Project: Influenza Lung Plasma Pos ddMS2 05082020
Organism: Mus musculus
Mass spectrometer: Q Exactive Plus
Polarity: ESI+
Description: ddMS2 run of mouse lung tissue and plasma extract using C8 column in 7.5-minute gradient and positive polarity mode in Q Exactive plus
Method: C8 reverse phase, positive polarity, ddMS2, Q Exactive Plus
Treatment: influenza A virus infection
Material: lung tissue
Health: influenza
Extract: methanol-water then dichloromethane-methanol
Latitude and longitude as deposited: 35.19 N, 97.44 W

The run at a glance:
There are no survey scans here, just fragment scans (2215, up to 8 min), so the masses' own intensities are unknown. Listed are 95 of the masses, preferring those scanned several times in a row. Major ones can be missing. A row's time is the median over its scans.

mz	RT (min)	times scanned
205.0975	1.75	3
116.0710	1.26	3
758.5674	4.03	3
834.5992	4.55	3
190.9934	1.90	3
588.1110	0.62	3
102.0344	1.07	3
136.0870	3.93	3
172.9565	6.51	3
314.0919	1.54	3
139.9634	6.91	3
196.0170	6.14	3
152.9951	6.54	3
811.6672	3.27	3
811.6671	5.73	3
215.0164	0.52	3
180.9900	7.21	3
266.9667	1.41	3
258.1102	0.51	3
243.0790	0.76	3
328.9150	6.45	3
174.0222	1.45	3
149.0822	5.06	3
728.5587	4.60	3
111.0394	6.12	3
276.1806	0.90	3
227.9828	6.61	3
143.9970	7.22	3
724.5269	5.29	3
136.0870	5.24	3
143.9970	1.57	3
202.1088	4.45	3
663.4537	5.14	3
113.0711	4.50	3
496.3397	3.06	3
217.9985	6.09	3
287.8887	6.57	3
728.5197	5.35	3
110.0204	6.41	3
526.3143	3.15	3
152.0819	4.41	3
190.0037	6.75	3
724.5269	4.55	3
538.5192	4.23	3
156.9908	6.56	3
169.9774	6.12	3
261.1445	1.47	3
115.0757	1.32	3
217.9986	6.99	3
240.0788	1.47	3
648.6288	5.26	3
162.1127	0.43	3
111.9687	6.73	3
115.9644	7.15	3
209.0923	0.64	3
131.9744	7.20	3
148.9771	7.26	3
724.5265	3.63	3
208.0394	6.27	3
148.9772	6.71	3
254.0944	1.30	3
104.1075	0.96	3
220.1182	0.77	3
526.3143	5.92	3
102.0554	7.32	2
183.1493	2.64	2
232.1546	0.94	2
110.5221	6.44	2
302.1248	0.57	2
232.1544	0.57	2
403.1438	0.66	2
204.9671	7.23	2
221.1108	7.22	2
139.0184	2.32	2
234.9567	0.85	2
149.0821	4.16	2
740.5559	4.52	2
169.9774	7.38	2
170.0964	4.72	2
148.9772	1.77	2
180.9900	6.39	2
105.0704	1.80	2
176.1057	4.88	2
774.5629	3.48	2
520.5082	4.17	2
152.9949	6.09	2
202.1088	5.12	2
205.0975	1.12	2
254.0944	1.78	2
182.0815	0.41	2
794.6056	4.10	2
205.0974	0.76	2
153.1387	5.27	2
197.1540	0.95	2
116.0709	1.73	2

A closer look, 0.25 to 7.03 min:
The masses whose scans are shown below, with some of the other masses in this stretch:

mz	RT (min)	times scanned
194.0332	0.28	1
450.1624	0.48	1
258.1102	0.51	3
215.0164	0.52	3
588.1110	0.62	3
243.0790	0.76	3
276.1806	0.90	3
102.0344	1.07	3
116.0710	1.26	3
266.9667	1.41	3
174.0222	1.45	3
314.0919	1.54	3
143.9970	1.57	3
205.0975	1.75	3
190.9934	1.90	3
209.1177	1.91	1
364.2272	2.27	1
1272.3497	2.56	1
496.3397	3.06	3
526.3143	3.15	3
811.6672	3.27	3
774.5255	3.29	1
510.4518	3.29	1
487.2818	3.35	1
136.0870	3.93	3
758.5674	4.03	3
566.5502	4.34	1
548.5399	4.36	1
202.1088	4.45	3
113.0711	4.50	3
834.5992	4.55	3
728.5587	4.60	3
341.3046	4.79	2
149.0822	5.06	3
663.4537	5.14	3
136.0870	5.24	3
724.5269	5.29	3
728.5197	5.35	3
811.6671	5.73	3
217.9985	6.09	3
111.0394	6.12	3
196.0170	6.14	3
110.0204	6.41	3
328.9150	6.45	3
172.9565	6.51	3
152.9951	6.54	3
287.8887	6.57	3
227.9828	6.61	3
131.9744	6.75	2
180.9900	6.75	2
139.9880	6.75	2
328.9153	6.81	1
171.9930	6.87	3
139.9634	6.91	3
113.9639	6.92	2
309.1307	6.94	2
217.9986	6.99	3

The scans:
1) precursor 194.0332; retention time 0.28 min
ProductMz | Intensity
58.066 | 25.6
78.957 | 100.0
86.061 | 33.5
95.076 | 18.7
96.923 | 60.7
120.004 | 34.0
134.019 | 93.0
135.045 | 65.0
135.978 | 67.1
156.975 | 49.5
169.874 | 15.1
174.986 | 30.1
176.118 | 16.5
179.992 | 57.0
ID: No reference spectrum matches. No confident formula. Low-mass fragments fit 86.061 C4H8NO+, 58.066 C3H8N+.

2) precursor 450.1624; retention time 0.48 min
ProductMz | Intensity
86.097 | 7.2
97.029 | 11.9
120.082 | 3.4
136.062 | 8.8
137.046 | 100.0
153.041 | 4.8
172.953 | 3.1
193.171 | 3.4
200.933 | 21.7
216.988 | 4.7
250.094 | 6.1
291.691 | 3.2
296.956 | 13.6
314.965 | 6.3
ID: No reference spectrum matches. No confident formula. Low-mass fragments fit 97.029 C5H5O2+, 86.097 C5H12N+.

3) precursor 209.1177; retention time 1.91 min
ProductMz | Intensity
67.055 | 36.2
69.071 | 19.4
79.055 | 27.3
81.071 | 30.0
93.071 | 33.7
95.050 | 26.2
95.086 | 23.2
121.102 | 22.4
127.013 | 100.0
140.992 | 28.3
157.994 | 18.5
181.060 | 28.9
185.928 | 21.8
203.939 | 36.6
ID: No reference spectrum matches. No confident formula. Low-mass fragments fit 95.050 C6H7O+, 93.071 C7H9+, 81.071 C6H9+, 79.055 C6H7+, 67.055 C5H7+.

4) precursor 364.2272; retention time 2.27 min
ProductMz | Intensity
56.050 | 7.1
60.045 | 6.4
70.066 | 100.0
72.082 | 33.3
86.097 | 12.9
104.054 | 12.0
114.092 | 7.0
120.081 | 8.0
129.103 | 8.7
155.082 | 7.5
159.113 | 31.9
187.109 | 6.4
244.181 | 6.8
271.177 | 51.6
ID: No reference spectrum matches. No confident formula. Low-mass fragments fit 120.081 C8H10N+, 86.097 C5H12N+, 72.082 C4H10N+, 70.066 C4H8N+, 56.050 C3H6N+.

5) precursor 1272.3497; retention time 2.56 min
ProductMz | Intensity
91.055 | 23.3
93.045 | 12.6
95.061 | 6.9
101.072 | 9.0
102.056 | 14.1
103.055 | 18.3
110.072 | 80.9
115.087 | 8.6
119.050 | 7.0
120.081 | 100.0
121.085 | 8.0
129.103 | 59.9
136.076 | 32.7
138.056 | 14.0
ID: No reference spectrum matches. No confident formula. Low-mass fragments fit 120.081 C8H10N+, 110.072 C5H8N3+, 103.055 C8H7+, 102.056 C4H8NO2+, 91.055 C7H7+.

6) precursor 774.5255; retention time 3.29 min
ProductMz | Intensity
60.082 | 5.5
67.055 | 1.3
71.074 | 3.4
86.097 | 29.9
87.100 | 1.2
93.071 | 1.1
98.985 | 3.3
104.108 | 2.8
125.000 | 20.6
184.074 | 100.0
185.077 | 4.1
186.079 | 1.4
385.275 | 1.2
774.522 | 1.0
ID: Composition C39H78NNaO10P+; not identified further. This ion alone may not settle the call.

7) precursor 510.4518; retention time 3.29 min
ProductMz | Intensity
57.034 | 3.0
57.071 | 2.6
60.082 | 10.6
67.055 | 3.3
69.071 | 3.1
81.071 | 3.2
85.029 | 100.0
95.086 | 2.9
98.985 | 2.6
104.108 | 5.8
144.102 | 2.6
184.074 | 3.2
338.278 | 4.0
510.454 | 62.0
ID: Composition C31H60NO4+; not identified further. Likely class: Fatty Acyls.

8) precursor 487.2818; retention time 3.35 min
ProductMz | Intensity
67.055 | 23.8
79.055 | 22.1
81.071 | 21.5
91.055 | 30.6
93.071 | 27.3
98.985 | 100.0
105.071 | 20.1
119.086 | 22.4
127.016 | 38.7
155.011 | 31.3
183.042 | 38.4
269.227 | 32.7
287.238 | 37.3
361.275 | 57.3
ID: Likely formula C25H43O7P ([M+H]+, ion C25H44O7P+). Likely class: Glycerophospholipids.
Structure candidates for C25H43O7P [M+H]+, most likely first:
CCCCCC=CCC=CCC=CCC=CCCCC(=O)OCC(O)COP(=O)(O)OCC (in silico), p=0.17
CCCCCC=CCC=CCC=CCC=CCCCC(=O)OC(CO)COP(=O)(O)OCC (in silico), p=0.04
not listed, p=0.79

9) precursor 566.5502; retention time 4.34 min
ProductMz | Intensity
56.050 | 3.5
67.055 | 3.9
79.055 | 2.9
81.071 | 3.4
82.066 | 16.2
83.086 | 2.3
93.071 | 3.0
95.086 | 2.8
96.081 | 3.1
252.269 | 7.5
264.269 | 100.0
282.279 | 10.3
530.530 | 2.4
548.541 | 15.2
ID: Level 3: Cer 18:1;O2/18:0 | C36H71NO3 | [M+H]+. Double-bond positions are not determined.

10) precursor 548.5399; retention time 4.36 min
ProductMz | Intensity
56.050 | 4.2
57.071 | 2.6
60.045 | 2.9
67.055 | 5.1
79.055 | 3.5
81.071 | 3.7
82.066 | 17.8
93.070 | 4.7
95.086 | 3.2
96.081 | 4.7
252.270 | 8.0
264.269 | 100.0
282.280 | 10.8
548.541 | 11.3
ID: Comes out with scan 9, and together they fit one molecule, C36H71NO3, as [M+H]+ there and [M+H-H2O]+ here. The ion is then C36H70NO2+.

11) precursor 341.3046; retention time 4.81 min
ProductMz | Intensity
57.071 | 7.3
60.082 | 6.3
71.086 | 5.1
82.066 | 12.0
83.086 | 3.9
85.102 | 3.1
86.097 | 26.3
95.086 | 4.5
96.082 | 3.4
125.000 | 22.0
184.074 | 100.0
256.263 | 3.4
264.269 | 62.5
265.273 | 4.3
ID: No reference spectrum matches. No confident formula. Low-mass fragments fit 86.097 C5H12N+, 82.066 C5H8N+, 71.086 C5H11+, 60.082 C3H10N+, 57.071 C4H9+.

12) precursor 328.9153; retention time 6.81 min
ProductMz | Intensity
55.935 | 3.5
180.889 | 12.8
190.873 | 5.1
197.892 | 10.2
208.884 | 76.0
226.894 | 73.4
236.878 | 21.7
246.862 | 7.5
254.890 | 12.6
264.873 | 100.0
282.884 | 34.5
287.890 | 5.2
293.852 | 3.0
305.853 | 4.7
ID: Likely inorganic or metal-containing ion.

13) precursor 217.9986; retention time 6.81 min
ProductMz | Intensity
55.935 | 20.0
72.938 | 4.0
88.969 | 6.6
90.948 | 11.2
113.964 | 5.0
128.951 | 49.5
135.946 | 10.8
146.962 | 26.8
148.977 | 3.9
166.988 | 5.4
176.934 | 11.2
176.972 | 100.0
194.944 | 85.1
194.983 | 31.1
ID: Likely inorganic or metal-containing ion.

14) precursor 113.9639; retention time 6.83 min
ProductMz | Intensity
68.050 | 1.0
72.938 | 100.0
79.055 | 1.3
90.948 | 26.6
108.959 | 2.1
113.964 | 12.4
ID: Likely inorganic or metal-containing ion.

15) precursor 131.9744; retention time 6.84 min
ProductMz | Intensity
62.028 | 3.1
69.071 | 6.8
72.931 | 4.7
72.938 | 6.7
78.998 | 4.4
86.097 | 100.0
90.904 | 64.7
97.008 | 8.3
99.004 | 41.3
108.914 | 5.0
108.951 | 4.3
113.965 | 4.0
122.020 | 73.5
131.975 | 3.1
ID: Likely inorganic or metal-containing ion. A better scan would help confirm this.

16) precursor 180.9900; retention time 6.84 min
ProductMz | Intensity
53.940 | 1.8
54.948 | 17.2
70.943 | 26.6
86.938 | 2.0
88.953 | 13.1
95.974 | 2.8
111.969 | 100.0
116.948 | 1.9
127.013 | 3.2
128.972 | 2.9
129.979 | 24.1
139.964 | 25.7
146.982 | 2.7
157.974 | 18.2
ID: Likely inorganic or metal-containing ion.

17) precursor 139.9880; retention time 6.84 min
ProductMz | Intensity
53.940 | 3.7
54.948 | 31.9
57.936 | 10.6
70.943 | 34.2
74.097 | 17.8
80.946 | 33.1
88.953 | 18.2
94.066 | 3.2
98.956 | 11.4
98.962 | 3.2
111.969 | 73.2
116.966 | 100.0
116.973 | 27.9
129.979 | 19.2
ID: Likely inorganic or metal-containing ion.

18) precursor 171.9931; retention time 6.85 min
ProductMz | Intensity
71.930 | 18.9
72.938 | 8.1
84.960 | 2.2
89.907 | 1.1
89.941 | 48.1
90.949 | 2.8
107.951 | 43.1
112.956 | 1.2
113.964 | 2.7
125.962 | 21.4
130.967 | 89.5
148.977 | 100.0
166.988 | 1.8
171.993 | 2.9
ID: Likely inorganic or metal-containing ion.

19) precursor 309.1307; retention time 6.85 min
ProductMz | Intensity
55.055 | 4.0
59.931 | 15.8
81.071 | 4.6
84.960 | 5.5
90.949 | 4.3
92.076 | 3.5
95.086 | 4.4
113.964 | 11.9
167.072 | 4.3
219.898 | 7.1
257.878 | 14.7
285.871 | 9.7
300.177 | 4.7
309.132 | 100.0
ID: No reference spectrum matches. No confident formula. Low-mass fragments fit 167.072 C9H11O3+, 95.086 C7H11+, 81.071 C6H9+, 55.055 C4H7+.

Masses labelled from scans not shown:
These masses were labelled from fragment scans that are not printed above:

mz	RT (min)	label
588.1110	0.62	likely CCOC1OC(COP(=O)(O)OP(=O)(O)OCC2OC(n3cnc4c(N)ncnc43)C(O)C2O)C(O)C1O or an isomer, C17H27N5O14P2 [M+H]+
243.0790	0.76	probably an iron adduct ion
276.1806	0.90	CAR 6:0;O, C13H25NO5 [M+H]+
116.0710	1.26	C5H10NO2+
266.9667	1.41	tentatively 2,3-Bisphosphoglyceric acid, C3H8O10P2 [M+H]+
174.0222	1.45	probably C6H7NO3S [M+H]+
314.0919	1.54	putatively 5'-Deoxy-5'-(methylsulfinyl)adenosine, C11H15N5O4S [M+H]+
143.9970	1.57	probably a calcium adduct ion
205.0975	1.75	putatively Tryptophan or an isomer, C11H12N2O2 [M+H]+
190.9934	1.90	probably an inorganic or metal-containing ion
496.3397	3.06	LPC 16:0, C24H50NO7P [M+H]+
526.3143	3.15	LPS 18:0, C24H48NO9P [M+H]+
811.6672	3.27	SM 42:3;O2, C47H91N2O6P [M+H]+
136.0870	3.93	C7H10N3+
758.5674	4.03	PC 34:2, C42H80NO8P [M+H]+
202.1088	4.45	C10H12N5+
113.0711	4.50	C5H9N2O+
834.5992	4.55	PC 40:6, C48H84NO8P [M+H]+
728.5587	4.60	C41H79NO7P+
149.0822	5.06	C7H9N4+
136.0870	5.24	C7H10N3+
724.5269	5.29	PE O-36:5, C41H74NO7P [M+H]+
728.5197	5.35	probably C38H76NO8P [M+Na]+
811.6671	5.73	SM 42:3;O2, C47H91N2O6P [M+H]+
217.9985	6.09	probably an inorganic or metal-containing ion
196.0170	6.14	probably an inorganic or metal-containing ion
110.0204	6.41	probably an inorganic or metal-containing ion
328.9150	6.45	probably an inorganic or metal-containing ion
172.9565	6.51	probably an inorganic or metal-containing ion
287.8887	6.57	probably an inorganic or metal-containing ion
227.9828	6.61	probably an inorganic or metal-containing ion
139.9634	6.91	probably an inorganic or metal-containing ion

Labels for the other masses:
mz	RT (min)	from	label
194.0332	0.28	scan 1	unknown
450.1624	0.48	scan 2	unknown
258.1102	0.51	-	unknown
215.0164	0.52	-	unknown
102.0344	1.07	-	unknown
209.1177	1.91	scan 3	unknown
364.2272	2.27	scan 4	unknown
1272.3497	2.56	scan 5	unknown
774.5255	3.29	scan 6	probably C39H78NNaO10P+
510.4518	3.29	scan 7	C31H60NO4+
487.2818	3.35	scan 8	probably C25H43O7P [M+H]+
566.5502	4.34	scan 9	Cer 18:1;O2/18:0, C36H71NO3 [M+H]+
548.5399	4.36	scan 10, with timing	probably [M+H-H2O]+ of the molecule that gives 566.5502 (Cer 18:1;O2/18:0)
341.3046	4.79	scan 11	unknown
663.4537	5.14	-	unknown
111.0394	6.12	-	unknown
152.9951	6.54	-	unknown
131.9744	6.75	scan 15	probably an inorganic or metal-containing ion
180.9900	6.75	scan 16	probably an inorganic or metal-containing ion
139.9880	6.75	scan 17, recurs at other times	probably an inorganic or metal-containing ion (perhaps background, or a peak's tail)
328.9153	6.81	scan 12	probably an inorganic or metal-containing ion
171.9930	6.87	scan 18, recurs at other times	probably an inorganic or metal-containing ion (perhaps background, or a peak's tail)
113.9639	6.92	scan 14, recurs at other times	probably an inorganic or metal-containing ion (perhaps background, or a peak's tail)
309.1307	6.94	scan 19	unknown
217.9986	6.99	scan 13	probably an inorganic or metal-containing ion

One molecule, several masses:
- At 4.34 min, 2 masses probably come from one molecule, Cer 18:1;O2/18:0 (C36H71NO3): 566.5502 [M+H]+ and 548.5399 [M+H-H2O]+.